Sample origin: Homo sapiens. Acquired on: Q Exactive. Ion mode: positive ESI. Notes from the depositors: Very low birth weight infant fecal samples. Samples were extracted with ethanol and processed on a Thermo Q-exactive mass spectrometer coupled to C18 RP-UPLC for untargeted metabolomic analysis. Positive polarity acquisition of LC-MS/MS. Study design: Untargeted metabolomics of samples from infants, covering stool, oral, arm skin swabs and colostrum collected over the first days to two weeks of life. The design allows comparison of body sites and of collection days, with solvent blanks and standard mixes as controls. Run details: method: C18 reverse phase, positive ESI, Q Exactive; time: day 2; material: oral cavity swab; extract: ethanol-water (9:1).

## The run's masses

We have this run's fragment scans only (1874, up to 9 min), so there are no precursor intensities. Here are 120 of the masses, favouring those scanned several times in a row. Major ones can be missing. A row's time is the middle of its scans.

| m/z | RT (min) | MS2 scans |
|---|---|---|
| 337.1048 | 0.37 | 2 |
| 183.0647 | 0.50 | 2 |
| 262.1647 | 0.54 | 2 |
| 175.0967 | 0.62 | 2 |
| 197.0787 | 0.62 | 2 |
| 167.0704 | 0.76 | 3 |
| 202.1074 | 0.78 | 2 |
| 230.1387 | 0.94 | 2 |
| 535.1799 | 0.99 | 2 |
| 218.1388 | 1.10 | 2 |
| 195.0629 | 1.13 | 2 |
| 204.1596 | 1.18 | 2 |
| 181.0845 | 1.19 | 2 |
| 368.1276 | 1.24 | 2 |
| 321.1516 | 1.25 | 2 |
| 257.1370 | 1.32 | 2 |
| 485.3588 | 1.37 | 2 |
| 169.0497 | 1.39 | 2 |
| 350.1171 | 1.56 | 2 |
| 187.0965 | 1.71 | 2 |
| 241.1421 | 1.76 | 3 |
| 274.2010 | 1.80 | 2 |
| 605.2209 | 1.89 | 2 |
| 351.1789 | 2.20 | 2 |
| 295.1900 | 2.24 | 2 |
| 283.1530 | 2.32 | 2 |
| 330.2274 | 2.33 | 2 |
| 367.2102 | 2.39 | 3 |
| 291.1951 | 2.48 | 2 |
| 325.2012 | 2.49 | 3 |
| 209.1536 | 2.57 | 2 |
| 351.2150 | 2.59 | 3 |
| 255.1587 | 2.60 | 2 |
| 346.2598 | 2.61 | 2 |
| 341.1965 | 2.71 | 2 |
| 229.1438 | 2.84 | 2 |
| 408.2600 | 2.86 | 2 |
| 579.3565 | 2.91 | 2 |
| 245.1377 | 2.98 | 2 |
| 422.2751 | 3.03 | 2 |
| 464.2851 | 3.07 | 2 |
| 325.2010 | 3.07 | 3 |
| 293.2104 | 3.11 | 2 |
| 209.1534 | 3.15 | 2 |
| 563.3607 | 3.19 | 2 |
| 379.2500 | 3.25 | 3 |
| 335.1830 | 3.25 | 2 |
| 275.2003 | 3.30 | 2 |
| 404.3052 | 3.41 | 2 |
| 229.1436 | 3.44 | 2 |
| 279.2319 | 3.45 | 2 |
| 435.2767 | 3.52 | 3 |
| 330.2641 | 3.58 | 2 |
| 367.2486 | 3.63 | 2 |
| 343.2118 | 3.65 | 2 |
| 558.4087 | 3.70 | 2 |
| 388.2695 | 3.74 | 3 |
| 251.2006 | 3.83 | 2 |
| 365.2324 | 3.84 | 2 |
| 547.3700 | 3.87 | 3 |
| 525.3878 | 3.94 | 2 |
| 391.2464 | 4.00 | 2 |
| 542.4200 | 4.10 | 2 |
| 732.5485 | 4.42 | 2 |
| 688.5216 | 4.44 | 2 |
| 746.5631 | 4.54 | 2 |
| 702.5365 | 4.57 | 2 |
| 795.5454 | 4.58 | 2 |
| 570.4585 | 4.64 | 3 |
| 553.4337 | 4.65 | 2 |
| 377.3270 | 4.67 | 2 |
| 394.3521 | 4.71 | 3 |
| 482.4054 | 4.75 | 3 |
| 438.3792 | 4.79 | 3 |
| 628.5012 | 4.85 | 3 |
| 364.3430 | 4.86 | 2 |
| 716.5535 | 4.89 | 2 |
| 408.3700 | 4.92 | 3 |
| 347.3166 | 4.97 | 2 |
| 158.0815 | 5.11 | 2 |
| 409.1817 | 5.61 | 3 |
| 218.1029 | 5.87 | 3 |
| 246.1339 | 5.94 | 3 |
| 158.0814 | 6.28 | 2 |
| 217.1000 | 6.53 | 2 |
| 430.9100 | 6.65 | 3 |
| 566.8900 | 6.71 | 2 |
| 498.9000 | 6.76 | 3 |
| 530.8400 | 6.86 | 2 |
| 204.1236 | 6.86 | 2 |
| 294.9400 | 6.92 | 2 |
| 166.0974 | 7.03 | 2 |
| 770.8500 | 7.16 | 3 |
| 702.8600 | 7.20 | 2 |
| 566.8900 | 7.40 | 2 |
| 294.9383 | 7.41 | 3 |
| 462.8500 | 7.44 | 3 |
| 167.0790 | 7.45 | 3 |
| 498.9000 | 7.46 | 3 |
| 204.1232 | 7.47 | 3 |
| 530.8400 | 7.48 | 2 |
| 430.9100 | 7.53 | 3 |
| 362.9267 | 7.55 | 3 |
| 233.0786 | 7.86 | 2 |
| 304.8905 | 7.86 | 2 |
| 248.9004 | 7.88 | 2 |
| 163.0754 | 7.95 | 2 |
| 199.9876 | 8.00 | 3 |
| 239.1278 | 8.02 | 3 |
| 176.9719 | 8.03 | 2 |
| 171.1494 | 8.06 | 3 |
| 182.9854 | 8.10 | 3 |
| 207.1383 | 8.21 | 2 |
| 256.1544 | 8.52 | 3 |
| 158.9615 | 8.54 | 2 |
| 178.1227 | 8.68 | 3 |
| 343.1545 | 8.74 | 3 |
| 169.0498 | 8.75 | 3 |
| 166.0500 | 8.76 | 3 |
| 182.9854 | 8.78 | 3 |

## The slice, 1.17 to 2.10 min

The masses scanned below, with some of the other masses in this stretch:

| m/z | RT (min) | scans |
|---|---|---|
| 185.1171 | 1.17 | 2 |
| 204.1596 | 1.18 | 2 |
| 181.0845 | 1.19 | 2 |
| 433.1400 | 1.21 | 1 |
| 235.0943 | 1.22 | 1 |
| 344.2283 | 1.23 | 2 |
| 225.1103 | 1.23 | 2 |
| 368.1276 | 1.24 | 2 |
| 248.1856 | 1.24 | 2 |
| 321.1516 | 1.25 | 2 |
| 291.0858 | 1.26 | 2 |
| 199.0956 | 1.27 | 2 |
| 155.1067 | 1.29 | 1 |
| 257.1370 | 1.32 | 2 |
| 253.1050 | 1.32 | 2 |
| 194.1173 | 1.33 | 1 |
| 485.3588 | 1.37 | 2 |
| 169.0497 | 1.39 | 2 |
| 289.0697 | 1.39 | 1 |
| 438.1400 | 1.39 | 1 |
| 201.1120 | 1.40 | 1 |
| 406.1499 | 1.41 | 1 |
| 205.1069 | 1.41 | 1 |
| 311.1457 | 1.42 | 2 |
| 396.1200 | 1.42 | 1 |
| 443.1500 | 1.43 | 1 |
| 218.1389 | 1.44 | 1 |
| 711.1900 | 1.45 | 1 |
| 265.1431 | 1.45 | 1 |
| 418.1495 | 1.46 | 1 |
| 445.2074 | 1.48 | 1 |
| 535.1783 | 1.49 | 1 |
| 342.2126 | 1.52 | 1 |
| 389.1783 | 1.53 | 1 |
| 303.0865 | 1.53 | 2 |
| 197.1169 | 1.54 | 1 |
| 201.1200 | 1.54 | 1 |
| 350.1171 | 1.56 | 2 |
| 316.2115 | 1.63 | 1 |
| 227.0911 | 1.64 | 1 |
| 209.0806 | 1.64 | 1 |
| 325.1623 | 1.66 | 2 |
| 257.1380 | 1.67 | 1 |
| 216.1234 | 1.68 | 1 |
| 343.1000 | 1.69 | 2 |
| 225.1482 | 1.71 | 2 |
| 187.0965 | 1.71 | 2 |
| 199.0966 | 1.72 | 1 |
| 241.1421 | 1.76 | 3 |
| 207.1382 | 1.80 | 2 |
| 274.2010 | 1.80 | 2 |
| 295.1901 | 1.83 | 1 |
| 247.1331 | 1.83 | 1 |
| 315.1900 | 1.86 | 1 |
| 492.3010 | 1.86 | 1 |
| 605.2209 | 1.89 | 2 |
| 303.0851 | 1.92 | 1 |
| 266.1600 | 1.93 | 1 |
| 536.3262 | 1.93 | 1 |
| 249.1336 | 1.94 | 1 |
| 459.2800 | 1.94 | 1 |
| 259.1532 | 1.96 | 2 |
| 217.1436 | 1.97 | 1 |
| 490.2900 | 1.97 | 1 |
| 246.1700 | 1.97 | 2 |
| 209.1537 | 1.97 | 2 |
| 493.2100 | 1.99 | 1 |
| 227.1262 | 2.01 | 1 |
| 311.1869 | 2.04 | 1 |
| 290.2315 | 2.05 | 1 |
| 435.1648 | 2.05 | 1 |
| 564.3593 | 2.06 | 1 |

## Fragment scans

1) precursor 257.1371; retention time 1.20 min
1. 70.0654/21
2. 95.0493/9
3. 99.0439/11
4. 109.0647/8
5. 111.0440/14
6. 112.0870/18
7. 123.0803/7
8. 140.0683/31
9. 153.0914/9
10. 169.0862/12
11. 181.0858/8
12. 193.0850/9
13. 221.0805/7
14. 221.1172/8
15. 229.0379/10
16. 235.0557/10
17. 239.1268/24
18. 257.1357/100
Neutral losses: H2O to 239.1268, 2 H2O to 221.1172. By mass alone: 70.0654 C4H8N+.

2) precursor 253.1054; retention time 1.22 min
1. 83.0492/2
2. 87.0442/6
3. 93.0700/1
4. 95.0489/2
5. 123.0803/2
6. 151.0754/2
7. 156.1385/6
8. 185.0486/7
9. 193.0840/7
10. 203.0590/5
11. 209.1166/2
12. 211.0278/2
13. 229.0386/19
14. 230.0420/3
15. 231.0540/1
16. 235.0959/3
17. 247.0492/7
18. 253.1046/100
C11H18NaO5+; most likely C11H18O5 as [M+Na]+. No structure assigned.

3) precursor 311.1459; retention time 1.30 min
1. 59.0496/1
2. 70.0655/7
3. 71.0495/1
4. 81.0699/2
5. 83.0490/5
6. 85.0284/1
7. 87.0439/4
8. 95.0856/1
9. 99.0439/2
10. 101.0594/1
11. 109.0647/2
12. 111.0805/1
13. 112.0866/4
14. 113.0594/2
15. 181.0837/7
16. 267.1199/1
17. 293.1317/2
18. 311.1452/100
Formula candidates: C12H19N6O4+, score 0.63. If right, neutral C12H18N6O4, [M+H]+. Under C12H19N6O4+: assigned ions: 267.1199 C10H15N6O3+, 181.0837 C6H9N6O+, 113.0594 C6H9O2+, 112.0866 C5H10N3+, 111.0805 C7H11O+, 109.0647 C7H9O+, 101.0594 C5H9O2+, 99.0439 C5H7O2+, 95.0856 C7H11+, 87.0439 C4H7O2+, 85.0284 C4H5O2+, 83.0490 C5H7O+, 81.0699 C6H9+, 71.0495 C4H7O+, 70.0655 C4H8N+, 59.0496 C3H7O+.

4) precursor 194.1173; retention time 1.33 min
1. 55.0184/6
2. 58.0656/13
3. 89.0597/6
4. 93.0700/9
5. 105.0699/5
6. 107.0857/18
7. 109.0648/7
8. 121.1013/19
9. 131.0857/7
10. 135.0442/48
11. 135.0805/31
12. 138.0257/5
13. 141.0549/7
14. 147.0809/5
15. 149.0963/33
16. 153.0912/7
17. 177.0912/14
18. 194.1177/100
Composition C11H16NO2+; not identified further.
Peaks: m/z 55.0184 C3H3O+ loss of C8H13NO | m/z 93.0700 C7H9+ loss of C4H7NO2 | m/z 105.0699 C8H9+ loss of C3H7NO2 | m/z 107.0857 C8H11+ loss of C3H5NO2 | m/z 109.0648 C7H9O+ loss of C4H7NO | m/z 121.1013 C9H13+ loss of C2H3NO2 | m/z 131.0857 C10H11+ loss of CH5NO2 | m/z 135.0442 C8H7O2+ loss of C3H9N | m/z 135.0805 C9H11O+ loss of C2H5NO | m/z 147.0809 C10H11O+ loss of CH5NO | m/z 149.0963 C10H13O+ loss of CH3NO | m/z 153.0912 C9H13O2+ loss of C2H3N | m/z 177.0912 C11H13O2+ loss of NH3 | m/z 194.1177 C11H16NO2+ precursor

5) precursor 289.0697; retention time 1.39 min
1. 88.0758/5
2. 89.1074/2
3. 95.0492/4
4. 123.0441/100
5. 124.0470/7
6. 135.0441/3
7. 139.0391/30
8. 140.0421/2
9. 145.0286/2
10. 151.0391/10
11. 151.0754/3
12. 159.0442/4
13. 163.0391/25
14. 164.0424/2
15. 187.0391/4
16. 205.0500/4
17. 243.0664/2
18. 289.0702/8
Composition C15H13O6+; not identified further.
Peaks: m/z 95.0492 C6H7O+ loss of C9H6O5 | m/z 123.0441 C7H7O2+ loss of C8H6O4 | m/z 139.0391 C7H7O3+ loss of C8H6O3 | m/z 151.0391 C8H7O3+ loss of C7H6O3 | m/z 163.0391 C9H7O3+ loss of C6H6O3 | m/z 187.0391 C11H7O3+ loss of C4H6O3 | m/z 289.0702 C15H13O6+ precursor

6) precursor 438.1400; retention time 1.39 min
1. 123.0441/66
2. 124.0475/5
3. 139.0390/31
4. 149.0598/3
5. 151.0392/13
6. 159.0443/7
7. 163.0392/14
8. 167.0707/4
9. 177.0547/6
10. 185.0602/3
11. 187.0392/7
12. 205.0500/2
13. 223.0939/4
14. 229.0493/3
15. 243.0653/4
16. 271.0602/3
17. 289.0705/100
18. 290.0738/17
C20H24NO10+; most likely C20H20O10 as [M+NH4]+. No structure assigned. Likely class: Flavonoids.
Peaks: m/z 123.0441 C7H7O2+ | m/z 139.0390 C7H7O3+ | m/z 151.0392 C8H7O3+ | m/z 159.0443 C10H7O2+ | m/z 163.0392 C9H7O3+ | m/z 177.0547 C10H9O3+ | m/z 187.0392 C11H7O3+ | m/z 243.0653 C14H11O4+ loss of C6H13NO6 | m/z 289.0705 C15H13O6+ loss of C5H11NO4

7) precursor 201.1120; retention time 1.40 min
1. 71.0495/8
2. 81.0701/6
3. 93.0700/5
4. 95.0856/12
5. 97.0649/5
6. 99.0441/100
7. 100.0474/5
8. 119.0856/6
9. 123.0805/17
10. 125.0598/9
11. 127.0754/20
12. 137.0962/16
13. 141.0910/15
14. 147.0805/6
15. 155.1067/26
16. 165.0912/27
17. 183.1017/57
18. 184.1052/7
C10H17O4+; most likely C10H16O4 as [M+H]+. No structure assigned.
Peaks: m/z 71.0495 C4H7O+ loss of C6H10O3 | m/z 81.0701 C6H9+ loss of C4H8O4 | m/z 93.0700 C7H9+ loss of C3H8O4 | m/z 95.0856 C7H11+ loss of C3H6O4 | m/z 97.0649 C6H9O+ loss of C4H8O3 | m/z 99.0441 C5H7O2+ loss of C5H10O2 | m/z 119.0856 C9H11+ | m/z 125.0598 C7H9O2+ loss of C3H8O2 | m/z 127.0754 C7H11O2+ loss of C3H6O2 | m/z 137.0962 C9H13O+ loss of CH2O2 + H2O | m/z 141.0910 C8H13O2+ loss of C2H4O2 | m/z 147.0805 C10H11O+ loss of 3 H2O | m/z 155.1067 C9H15O2+ loss of CH2O2 | m/z 165.0912 C10H13O2+ loss of 2 H2O | m/z 183.1017 C10H15O3+ loss of H2O
Structure candidates for C10H16O4 [M+H]+, most likely first: 6,9-dioxo-decanoic acid, CC(=O)CCC(=O)CCCCC(=O)O 31% | none of these 69%

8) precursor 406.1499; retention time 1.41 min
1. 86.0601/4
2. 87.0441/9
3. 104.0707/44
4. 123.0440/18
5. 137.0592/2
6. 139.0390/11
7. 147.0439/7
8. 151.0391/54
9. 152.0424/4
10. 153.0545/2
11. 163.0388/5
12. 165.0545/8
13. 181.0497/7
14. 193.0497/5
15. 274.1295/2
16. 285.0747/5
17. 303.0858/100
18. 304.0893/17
C20H24NO8+; most likely C20H23NO8 as [M+H]+. No structure assigned.
Peaks: m/z 86.0601 C4H8NO+ | m/z 87.0441 C4H7O2+ | m/z 104.0707 C4H10NO2+ | m/z 123.0440 C7H7O2+ | m/z 139.0390 C7H7O3+ | m/z 147.0439 C9H7O2+ | m/z 151.0391 C8H7O3+ | m/z 163.0388 C9H7O3+ | m/z 165.0545 C9H9O3+ | m/z 181.0497 C9H9O4+ | m/z 193.0497 C10H9O4+ | m/z 285.0747 C16H13O5+ loss of C4H11NO3 | m/z 303.0858 C16H15O6+ loss of C4H9NO2
Structure candidates for C20H23NO8 [M+H]+, most likely first: O=C(O)CCCNCc1c(O)cc(O)c2c1OC(c1ccc(O)c(O)c1)C(O)C2 (in silico) 20% | none of these 80%

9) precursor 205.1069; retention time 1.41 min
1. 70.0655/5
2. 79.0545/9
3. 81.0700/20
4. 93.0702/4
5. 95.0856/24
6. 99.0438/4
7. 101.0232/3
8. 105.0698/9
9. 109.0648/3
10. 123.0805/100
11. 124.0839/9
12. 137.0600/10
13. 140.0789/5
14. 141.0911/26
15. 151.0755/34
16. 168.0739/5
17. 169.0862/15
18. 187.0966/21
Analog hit: Hydroxysebacic acid | O=C(O)CCCCCCC(O)CC(=O)O | [M+H]+ | delta -14.0157 | -CH2. Likely C9H16O5, observed as [M+H]+. The formula is firmer than the structure.
Peaks: m/z 79.0545 C6H7+ | m/z 81.0700 C6H9+ loss of C3H8O5 | m/z 93.0702 C7H9+ | m/z 95.0856 C7H11+ loss of C2H6O5 | m/z 99.0438 C5H7O2+ loss of C4H10O3 | m/z 101.0232 C4H5O3+ loss of C5H12O2 | m/z 105.0698 C8H9+ | m/z 109.0648 C7H9O+ | m/z 141.0911 C8H13O2+ loss of CH2O2 + H2O | m/z 151.0755 C9H11O2+ loss of 3 H2O | m/z 169.0862 C9H13O3+ loss of 2 H2O | m/z 187.0966 C9H15O4+ loss of H2O

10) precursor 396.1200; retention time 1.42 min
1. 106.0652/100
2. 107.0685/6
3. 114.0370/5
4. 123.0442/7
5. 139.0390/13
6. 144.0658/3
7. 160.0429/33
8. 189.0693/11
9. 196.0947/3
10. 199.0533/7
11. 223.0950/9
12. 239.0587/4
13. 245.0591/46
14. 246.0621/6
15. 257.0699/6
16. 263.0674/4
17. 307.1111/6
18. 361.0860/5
C17H22N3O6S+; most likely C17H21N3O6S as [M+H]+. No structure assigned.
Peaks: m/z 106.0652 C7H8N+ | m/z 114.0370 C5H8NS+ | m/z 123.0442 C7H7O2+ | m/z 139.0390 C7H7O3+ | m/z 160.0429 C6H10NO2S+ | m/z 239.0587 C8H15O6S+ loss of C9H7N3 | m/z 245.0591 C9H13N2O4S+ loss of C8H9NO2 | m/z 307.1111 C15H19N2O3S+ loss of C2H3NO3 | m/z 361.0860 C17H17N2O5S+ loss of H2O + NH3
Structure candidates for C17H21N3O6S [M+H]+, most likely first: CC1(C)SC(C(NC(=O)C(N)c2ccccc2)C(=O)O)N(C=O)C1C(=O)O 29% | CC1(C)SC(C(NC(=O)C(NC=O)c2ccccc2)C(=O)O)NC1C(=O)O (in silico) 6% | none of these 65%

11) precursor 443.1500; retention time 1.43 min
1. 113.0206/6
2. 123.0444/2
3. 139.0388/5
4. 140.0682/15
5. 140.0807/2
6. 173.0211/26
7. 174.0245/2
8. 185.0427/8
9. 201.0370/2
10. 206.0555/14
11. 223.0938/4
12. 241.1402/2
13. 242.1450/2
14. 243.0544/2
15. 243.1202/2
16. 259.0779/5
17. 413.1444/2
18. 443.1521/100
C18H28NaO11+; most likely C18H28O11 as [M+Na]+. No structure assigned.
Peaks: m/z 113.0206 C3H6NaO3+ | m/z 123.0444 C7H7O2+ | m/z 139.0388 C7H7O3+ | m/z 173.0211 C8H6NaO3+ | m/z 185.0427 C6H10NaO5+ | m/z 201.0370 C6H10NaO6+ | m/z 206.0555 C9H11NaO4+• | m/z 223.0938 C10H16NaO4+ | m/z 241.1402 C11H22NaO4+ | m/z 243.1202 C10H20NaO5+ | m/z 259.0779 C9H16NaO7+ loss of C9H12O4 | m/z 413.1444 C17H26NaO10+ loss of CH2O | m/z 443.1521 C18H28NaO11+ precursor

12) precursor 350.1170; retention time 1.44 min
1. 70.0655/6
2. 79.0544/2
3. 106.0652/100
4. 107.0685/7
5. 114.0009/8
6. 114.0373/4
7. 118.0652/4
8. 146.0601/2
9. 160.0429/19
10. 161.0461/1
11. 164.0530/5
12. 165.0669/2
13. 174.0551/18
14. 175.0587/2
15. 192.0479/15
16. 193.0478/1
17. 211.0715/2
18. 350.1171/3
[M+H]+ of Ampicillin (C16H19N3O4S); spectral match. CC1(C)SC2C(NC(=O)C(N)c3ccccc3)C(=O)N2C1C(=O)O.
Peaks: m/z 70.0655 C4H8N+ | m/z 79.0544 C6H7+ from *c1ccccc1 | m/z 106.0652 C7H8N+ from *C(N)c1ccccc1 | m/z 114.0009 C4H4NOS+ | m/z 114.0373 C5H8NS+ | m/z 118.0652 C8H8N+ | m/z 146.0601 C9H8NO+ | m/z 160.0429 C6H10NO2S+ loss of C10H10N2O2 | m/z 164.0530 C9H10NS+ loss of C7H10N2O4 | m/z 165.0669 C8H9N2O2+ loss of C8H11NO2S | m/z 174.0551 C10H8NO2+ loss of C6H12N2O2S | m/z 192.0479 C10H10NOS+ loss of C6H10N2O3 | m/z 211.0715 C9H11N2O4+ loss of C7H9NS | m/z 350.1171 C16H20N3O4S+ precursor

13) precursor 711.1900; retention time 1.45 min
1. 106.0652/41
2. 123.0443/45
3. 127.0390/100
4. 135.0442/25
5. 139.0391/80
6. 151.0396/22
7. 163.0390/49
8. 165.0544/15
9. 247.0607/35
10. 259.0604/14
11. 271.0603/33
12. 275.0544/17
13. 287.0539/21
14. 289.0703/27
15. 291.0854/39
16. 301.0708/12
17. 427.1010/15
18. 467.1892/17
C35H35O16+; most likely C35H34O16 as [M+H]+. No structure assigned. Likely class: Flavonoids.
Peaks: m/z 123.0443 C7H7O2+ | m/z 127.0390 C6H7O3+ | m/z 135.0442 C8H7O2+ | m/z 139.0391 C7H7O3+ | m/z 151.0396 C8H7O3+ | m/z 163.0390 C9H7O3+ | m/z 165.0544 C9H9O3+ | m/z 247.0607 C13H11O5+ | m/z 259.0604 C14H11O5+ | m/z 271.0603 C15H11O5+ | m/z 275.0544 C14H11O6+ | m/z 287.0539 C15H11O6+ | m/z 289.0703 C15H13O6+ | m/z 291.0854 C15H15O6+ | m/z 301.0708 C16H13O6+ | m/z 427.1010 C22H19O9+
Structure candidates for C35H34O16 [M+H]+, most likely first: Oc1cc(O)c2c(c1)OC(c1ccc(O)c(O)c1)C(OC1OCC(O)C(O)C1O)C2c1c(O)cc(O)c2c1OC(c1ccc(O)c(O)c1)C(O)C2 (in silico) 16% | Oc1cc(O)c2c(c1)OC(c1ccc(O)c(O)c1)C(O)C2c1c(OC2OCC(O)C(O)C2O)cc(O)c2c1OC(c1ccc(O)c(O)c1)C(O)C2 6% | none of these 78%

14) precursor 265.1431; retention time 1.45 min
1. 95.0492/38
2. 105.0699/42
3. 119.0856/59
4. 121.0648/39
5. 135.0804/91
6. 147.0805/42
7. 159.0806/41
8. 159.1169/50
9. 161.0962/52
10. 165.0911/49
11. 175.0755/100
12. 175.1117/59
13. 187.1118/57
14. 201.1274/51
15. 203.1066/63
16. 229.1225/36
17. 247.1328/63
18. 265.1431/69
Composition C15H21O4+; not identified further.
Peaks: m/z 95.0492 C6H7O+ loss of C9H14O3 | m/z 105.0699 C8H9+ loss of C7H12O4 | m/z 119.0856 C9H11+ loss of C6H10O4 | m/z 121.0648 C8H9O+ loss of C7H12O3 | m/z 135.0804 C9H11O+ loss of C6H10O3 | m/z 147.0805 C10H11O+ loss of C5H10O3 | m/z 159.0806 C11H11O+ loss of C4H10O3 | m/z 159.1169 C12H15+ loss of C3H6O4 | m/z 161.0962 C11H13O+ loss of C4H8O3 | m/z 165.0911 C10H13O2+ loss of C5H8O2 | m/z 175.0755 C11H11O2+ loss of C4H10O2 | m/z 175.1117 C12H15O+ loss of C3H6O3 | m/z 187.1118 C13H15O+ loss of C2H6O3 | m/z 201.1274 C14H17O+ loss of CH2O2 + H2O | m/z 203.1066 C13H15O2+ loss of C2H6O2 | m/z 229.1225 C15H17O2+ loss of 2 H2O | m/z 247.1328 C15H19O3+ loss of H2O | m/z 265.1431 C15H21O4+ precursor

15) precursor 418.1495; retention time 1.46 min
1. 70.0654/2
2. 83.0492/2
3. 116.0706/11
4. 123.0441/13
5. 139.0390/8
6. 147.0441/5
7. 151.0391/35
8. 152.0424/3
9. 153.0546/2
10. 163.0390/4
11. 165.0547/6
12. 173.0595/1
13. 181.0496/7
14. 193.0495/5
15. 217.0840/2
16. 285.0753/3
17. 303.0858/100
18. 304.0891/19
C21H24NO8+; most likely C21H23NO8 as [M+H]+. No structure assigned. Likely class: Flavonoids.
Peaks: m/z 116.0706 C5H10NO2+ | m/z 123.0441 C7H7O2+ | m/z 139.0390 C7H7O3+ | m/z 147.0441 C9H7O2+ | m/z 151.0391 C8H7O3+ | m/z 165.0547 C9H9O3+ | m/z 181.0496 C9H9O4+ | m/z 193.0495 C10H9O4+ | m/z 303.0858 C16H15O6+ loss of C5H9NO2
Structure candidates for C21H23NO8 [M+H]+, most likely first: O=C(O)C1CCCN1Cc1c(O)cc(O)c2c1OC(c1ccc(O)c(O)c1)C(O)C2 (in silico) 17% | none of these 83%

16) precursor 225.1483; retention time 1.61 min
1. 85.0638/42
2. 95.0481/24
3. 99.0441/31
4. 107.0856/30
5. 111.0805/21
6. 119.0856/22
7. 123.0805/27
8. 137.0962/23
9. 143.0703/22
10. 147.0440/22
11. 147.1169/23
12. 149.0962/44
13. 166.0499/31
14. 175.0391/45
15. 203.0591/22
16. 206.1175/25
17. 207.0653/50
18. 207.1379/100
Composition C13H21O3+; not identified further.
Peaks: m/z 99.0441 C5H7O2+ loss of C8H14O | m/z 107.0856 C8H11+ loss of C5H10O3 | m/z 111.0805 C7H11O+ loss of C6H10O2 | m/z 119.0856 C9H11+ loss of C4H10O3 | m/z 137.0962 C9H13O+ loss of C4H8O2 | m/z 143.0703 C7H11O3+ loss of C6H10 | m/z 147.1169 C11H15+ loss of C2H6O3 | m/z 149.0962 C10H13O+ loss of C3H8O2 | m/z 207.1379 C13H19O2+ loss of H2O

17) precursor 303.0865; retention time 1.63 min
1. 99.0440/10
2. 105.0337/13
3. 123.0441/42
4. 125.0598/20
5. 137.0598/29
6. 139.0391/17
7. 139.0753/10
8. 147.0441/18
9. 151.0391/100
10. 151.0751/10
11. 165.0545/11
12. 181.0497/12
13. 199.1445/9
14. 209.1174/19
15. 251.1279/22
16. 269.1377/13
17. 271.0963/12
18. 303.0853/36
Composition C16H15O6+; not identified further.
Peaks: m/z 99.0440 C5H7O2+ | m/z 105.0337 C7H5O+ loss of C9H10O5 | m/z 123.0441 C7H7O2+ loss of C9H8O4 | m/z 125.0598 C7H9O2+ loss of C9H6O4 | m/z 137.0598 C8H9O2+ loss of C8H6O4 | m/z 139.0391 C7H7O3+ loss of C9H8O3 | m/z 139.0753 C8H11O2+ loss of C8H4O4 | m/z 147.0441 C9H7O2+ loss of C7H8O4 | m/z 151.0391 C8H7O3+ loss of C8H8O3 | m/z 151.0751 C9H11O2+ loss of C7H4O4 | m/z 165.0545 C9H9O3+ loss of C7H6O3 | m/z 181.0497 C9H9O4+ loss of C7H6O2 | m/z 303.0853 C16H15O6+ precursor

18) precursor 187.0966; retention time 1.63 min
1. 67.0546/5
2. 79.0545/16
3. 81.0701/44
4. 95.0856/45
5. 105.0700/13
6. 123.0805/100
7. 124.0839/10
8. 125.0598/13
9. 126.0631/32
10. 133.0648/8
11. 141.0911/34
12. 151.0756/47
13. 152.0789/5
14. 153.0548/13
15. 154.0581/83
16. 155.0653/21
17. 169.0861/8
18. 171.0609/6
C9H15O4+; most likely C9H14O4 as [M+H]+. No structure assigned.
Peaks: m/z 67.0546 C5H7+ loss of C4H8O4 | m/z 79.0545 C6H7+ loss of C3H8O4 | m/z 81.0701 C6H9+ loss of C3H6O4 | m/z 95.0856 C7H11+ loss of C2H4O4 | m/z 105.0700 C8H9+ | m/z 125.0598 C7H9O2+ loss of C2H6O2 | m/z 133.0648 C9H9O+ loss of 3 H2O | m/z 141.0911 C8H13O2+ loss of CH2O2 | m/z 151.0756 C9H11O2+ loss of 2 H2O | m/z 153.0548 C8H9O3+ | m/z 169.0861 C9H13O3+ loss of H2O

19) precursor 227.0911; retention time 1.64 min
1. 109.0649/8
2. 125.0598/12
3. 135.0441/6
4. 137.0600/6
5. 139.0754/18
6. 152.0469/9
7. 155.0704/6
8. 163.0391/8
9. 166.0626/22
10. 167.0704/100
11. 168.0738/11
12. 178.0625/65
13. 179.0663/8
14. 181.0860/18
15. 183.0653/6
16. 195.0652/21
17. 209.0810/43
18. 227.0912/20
Composition C11H15O5+; not identified further.
Peaks: m/z 109.0649 C7H9O+ loss of C4H6O4 | m/z 125.0598 C7H9O2+ loss of C4H6O3 | m/z 135.0441 C8H7O2+ loss of C3H8O3 | m/z 137.0600 C8H9O2+ loss of C3H6O3 | m/z 139.0754 C8H11O2+ loss of C3H4O3 | m/z 155.0704 C8H11O3+ loss of C3H4O2 | m/z 163.0391 C9H7O3+ | m/z 166.0626 C9H10O3+• | m/z 167.0704 C9H11O3+ loss of C2H4O2 | m/z 178.0625 C10H10O3+• | m/z 181.0860 C10H13O3+ loss of CH2O2 | m/z 183.0653 C9H11O4+ loss of C2H4O | m/z 195.0652 C10H11O4+ loss of CH4O | m/z 209.0810 C11H13O4+ loss of H2O | m/z 227.0912 C11H15O5+ precursor

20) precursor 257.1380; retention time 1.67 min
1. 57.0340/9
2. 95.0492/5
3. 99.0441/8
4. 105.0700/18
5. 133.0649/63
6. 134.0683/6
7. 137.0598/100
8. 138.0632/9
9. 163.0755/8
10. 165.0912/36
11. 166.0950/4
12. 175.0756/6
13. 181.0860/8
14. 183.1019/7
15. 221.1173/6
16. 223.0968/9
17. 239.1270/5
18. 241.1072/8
C13H21O5+; most likely C13H20O5 as [M+H]+. No structure assigned.
Peaks: m/z 57.0340 C3H5O+ | m/z 95.0492 C6H7O+ loss of C7H14O4 | m/z 99.0441 C5H7O2+ loss of C8H14O3 | m/z 105.0700 C8H9+ loss of C5H12O5 | m/z 133.0649 C9H9O+ | m/z 137.0598 C8H9O2+ loss of C5H12O3 | m/z 163.0755 C10H11O2+ | m/z 165.0912 C10H13O2+ loss of C3H8O3 | m/z 175.0756 C11H11O2+ | m/z 181.0860 C10H13O3+ loss of C3H8O2 | m/z 183.1019 C10H15O3+ loss of C3H6O2 | m/z 221.1173 C13H17O3+ loss of 2 H2O | m/z 223.0968 C12H15O4+ | m/z 239.1270 C13H19O4+ loss of H2O | m/z 241.1072 C12H17O5+ loss of CH4
Structure candidates for C13H20O5 [M+H]+, most likely first: 2-[4-(3-Hydroxypropyl)-2-methoxyphenoxy]-1,3-propanediol, COc1cc(CCCO)ccc1OC(CO)CO 18% | none of these 82%

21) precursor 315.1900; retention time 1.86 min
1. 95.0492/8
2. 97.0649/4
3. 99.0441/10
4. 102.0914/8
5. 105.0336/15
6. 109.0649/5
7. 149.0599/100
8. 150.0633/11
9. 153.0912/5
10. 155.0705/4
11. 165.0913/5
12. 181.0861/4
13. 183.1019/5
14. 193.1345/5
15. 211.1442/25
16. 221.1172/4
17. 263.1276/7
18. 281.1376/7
Formula candidates: C15H27N2O5+, score 0.08.

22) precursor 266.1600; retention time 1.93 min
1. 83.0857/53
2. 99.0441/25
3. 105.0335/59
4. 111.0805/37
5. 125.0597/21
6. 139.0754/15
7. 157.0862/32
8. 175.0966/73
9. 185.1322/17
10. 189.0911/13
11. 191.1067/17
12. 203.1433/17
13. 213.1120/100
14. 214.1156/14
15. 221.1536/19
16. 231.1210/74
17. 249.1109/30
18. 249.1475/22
Tentatively the lipid MG 8:1;O2 (C11H20O6, [M+NH4]+).
Peaks: m/z 83.0857 C6H11+ loss of C5H13NO6 | m/z 99.0441 C5H7O2+ | m/z 105.0335 C7H5O+ | m/z 111.0805 C7H11O+ | m/z 125.0597 C7H9O2+ | m/z 139.0754 C8H11O2+ | m/z 157.0862 C8H13O3+ | m/z 175.0966 C8H15O4+ loss of C3H9NO2 | m/z 213.1120 C11H17O4+ loss of 2 H2O + NH3

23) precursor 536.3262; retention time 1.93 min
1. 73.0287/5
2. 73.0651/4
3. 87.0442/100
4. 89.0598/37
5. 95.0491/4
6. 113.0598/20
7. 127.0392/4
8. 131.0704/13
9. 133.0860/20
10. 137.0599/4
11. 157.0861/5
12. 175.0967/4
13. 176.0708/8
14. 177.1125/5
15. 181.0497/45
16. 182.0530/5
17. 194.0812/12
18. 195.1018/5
C22H50NO13+; most likely C22H46O13 as [M+NH4]+. No structure assigned. This scan alone may not settle the call.
Peaks: m/z 73.0287 C3H5O2+ | m/z 73.0651 C4H9O+ | m/z 87.0442 C4H7O2+ | m/z 89.0598 C4H9O2+ | m/z 95.0491 C6H7O+ | m/z 113.0598 C6H9O2+ | m/z 127.0392 C6H7O3+ | m/z 131.0704 C6H11O3+ | m/z 133.0860 C6H13O3+ | m/z 137.0599 C8H9O2+ | m/z 157.0861 C8H13O3+ | m/z 175.0967 C8H15O4+ | m/z 176.0708 C10H10NO2+ | m/z 177.1125 C8H17O4+ | m/z 181.0497 C9H9O4+ | m/z 194.0812 C10H12NO3+ | m/z 195.1018 C11H15O3+

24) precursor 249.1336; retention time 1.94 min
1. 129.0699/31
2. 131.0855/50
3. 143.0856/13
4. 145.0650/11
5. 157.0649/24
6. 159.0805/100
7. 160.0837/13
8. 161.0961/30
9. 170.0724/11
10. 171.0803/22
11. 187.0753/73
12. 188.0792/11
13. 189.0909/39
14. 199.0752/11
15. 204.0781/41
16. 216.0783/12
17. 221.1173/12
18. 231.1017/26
Composition C11H21O6+; not identified further. This scan alone may not settle the call.

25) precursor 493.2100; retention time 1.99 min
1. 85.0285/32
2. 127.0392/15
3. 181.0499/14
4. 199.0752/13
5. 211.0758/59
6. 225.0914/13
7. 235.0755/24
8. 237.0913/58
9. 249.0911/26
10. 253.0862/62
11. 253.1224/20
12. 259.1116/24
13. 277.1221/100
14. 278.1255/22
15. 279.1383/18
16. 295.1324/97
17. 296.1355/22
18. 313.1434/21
C25H33O10+; most likely C25H32O10 as [M+H]+. No structure assigned.
Peaks: m/z 85.0285 C4H5O2+ | m/z 127.0392 C6H7O3+ | m/z 181.0499 C9H9O4+ | m/z 199.0752 C13H11O2+ | m/z 211.0758 C14H11O2+ | m/z 225.0914 C15H13O2+ | m/z 235.0755 C16H11O2+ | m/z 237.0913 C16H13O2+ | m/z 249.0911 C17H13O2+ | m/z 253.0862 C16H13O3+ | m/z 253.1224 C17H17O2+ | m/z 259.1116 C19H15O+ | m/z 279.1383 C19H19O2+ | m/z 295.1324 C19H19O3+ loss of C6H14O7 | m/z 313.1434 C19H21O4+ loss of C6H12O6

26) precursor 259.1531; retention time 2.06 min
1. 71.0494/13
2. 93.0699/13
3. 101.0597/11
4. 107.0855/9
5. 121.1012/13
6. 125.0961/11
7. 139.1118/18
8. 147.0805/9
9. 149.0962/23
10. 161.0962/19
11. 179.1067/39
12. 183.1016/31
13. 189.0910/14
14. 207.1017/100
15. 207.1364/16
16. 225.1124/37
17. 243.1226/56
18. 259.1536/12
Best ion formula, uncertain: C13H23O5+. This ion alone may not settle the call.
Peaks: m/z 71.0494 C4H7O+ loss of C9H16O4 | m/z 93.0699 C7H9+ loss of C6H14O5 | m/z 101.0597 C5H9O2+ loss of C8H14O3 | m/z 107.0855 C8H11+ loss of C5H12O5 | m/z 121.1012 C9H13+ loss of C4H10O5 | m/z 125.0961 C8H13O+ loss of C5H10O4 | m/z 139.1118 C9H15O+ loss of C4H8O4 | m/z 147.0805 C10H11O+ | m/z 149.0962 C10H13O+ | m/z 161.0962 C11H13O+ | m/z 179.1067 C11H15O2+ | m/z 183.1016 C10H15O3+ loss of C3H8O2 | m/z 189.0910 C12H13O2+ | m/z 207.1017 C12H15O3+ | m/z 225.1124 C12H17O4+ | m/z 243.1226 C12H19O5+ loss of CH4 | m/z 259.1536 C13H23O5+ precursor

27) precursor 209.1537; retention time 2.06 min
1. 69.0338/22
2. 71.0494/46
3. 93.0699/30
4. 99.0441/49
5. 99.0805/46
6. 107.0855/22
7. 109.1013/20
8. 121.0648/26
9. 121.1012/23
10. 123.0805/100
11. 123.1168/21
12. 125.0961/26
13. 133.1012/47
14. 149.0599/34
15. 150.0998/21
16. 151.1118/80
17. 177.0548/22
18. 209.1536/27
C13H21O2+; most likely C13H20O2 as [M+H]+. No structure assigned.
Peaks: m/z 69.0338 C4H5O+ loss of C9H16O | m/z 71.0494 C4H7O+ loss of C9H14O | m/z 93.0699 C7H9+ loss of C6H12O2 | m/z 99.0441 C5H7O2+ loss of C8H14 | m/z 99.0805 C6H11O+ loss of C7H10O | m/z 107.0855 C8H11+ loss of C5H10O2 | m/z 109.1013 C8H13+ loss of C5H8O2 | m/z 121.0648 C8H9O+ loss of C5H12O | m/z 121.1012 C9H13+ loss of C4H8O2 | m/z 123.1168 C9H15+ loss of C4H6O2 | m/z 125.0961 C8H13O+ loss of C5H8O | m/z 133.1012 C10H13+ loss of C3H8O2 | m/z 151.1118 C10H15O+ loss of C3H6O | m/z 209.1536 C13H21O2+ precursor
Structure candidates for C13H20O2 [M+H]+, most likely first: CC(=O)C=CC12OC1(C)CCCC2(C)C 13% | 3,5,5-trimethyl-4-(3-oxobutyl)cyclohex-2-en-1-one, CC(=O)CCC1C(C)=CC(=O)CC1(C)C 9% | none of these 78%

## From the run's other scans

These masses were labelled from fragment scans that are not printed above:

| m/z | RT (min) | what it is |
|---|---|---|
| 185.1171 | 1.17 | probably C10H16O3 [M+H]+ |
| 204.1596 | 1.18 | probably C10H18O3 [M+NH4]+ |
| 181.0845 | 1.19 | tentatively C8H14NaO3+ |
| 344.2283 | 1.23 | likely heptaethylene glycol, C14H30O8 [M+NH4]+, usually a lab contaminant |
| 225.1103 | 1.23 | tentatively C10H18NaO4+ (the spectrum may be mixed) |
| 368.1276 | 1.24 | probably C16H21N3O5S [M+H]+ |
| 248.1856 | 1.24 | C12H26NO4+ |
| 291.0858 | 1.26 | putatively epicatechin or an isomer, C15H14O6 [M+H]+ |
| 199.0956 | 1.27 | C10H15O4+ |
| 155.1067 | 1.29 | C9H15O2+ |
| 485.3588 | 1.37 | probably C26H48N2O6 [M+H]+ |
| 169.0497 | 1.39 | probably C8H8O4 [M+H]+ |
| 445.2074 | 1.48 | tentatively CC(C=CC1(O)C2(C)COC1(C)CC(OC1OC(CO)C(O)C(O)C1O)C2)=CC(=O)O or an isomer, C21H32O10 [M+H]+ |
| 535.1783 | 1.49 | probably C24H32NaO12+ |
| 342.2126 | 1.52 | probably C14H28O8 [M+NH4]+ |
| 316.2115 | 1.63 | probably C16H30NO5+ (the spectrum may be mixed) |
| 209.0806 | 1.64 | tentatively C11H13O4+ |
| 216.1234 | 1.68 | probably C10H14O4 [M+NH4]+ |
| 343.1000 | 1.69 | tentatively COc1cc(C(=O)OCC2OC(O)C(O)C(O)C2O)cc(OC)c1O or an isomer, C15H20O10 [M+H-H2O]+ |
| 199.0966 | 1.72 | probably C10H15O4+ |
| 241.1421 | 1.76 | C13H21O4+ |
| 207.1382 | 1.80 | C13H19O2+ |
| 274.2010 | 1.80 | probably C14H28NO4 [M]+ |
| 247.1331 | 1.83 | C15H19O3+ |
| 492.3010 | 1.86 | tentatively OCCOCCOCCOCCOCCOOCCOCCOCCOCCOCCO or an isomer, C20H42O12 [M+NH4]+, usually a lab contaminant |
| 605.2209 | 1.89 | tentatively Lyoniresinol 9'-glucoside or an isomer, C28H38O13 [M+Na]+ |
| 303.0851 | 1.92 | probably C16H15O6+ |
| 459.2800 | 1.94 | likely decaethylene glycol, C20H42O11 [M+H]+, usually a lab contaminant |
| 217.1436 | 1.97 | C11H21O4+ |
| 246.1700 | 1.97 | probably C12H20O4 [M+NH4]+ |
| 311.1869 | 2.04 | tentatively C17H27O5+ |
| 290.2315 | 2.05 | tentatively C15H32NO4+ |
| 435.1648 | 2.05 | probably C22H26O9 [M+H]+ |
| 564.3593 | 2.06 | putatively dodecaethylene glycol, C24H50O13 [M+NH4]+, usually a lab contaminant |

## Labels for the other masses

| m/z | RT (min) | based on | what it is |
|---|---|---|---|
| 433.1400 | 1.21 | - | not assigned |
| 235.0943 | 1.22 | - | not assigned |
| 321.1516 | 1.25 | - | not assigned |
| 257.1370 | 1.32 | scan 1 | not assigned |
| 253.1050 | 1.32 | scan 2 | probably C11H18O5 [M+Na]+ |
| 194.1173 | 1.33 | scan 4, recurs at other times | C11H16NO2+ (perhaps background, or a peak's tail) |
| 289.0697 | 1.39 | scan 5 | C15H13O6+ |
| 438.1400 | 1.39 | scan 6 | probably C20H20O10 [M+NH4]+ |
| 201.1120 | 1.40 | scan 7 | probably C10H16O4 [M+H]+ |
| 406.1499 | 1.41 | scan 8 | probably C20H23NO8 [M+H]+ |
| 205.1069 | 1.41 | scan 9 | probably C9H16O5 [M+H]+ |
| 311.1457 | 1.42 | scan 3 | not assigned |
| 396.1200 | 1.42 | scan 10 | probably C17H21N3O6S [M+H]+ |
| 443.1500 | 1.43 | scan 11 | probably C18H28O11 [M+Na]+ |
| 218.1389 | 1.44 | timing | probably [M+NH4]+ of the molecule that gives 201.1120 (C10H16O4) |
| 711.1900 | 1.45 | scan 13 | probably C35H34O16 [M+H]+ |
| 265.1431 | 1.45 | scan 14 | C15H21O4+ |
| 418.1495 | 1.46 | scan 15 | probably C21H23NO8 [M+H]+ |
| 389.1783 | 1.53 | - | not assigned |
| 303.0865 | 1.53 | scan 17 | C16H15O6+ |
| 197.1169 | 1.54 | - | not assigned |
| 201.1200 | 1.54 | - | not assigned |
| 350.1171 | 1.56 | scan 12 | putatively Ampicillin, C16H19N3O4S [M+H]+ |
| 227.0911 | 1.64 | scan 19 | C11H15O5+ |
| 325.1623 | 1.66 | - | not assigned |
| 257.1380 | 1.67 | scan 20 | probably C13H20O5 [M+H]+ |
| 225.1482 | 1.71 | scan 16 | C13H21O3+ |
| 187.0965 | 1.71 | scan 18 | probably C9H14O4 [M+H]+ |
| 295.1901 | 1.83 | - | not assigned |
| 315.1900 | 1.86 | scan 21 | not assigned |
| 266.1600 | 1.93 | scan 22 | tentatively MG 8:1;O2, C11H20O6 [M+NH4]+ |
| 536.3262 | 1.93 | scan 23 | probably C22H46O13 [M+NH4]+, in a PEG-type series, so probably a contaminant |
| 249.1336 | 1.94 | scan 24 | probably C11H21O6+ |
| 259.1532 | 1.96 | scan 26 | tentatively C13H23O5+ |
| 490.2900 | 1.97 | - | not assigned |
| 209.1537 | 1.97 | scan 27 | probably C13H20O2 [M+H]+ |
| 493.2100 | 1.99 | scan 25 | probably C25H32O10 [M+H]+ |
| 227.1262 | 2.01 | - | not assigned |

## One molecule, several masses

- At 1.40 min, 2 masses probably come from one molecule, C10H16O4: 201.1120 [M+H]+ and 218.1389 [M+NH4]+.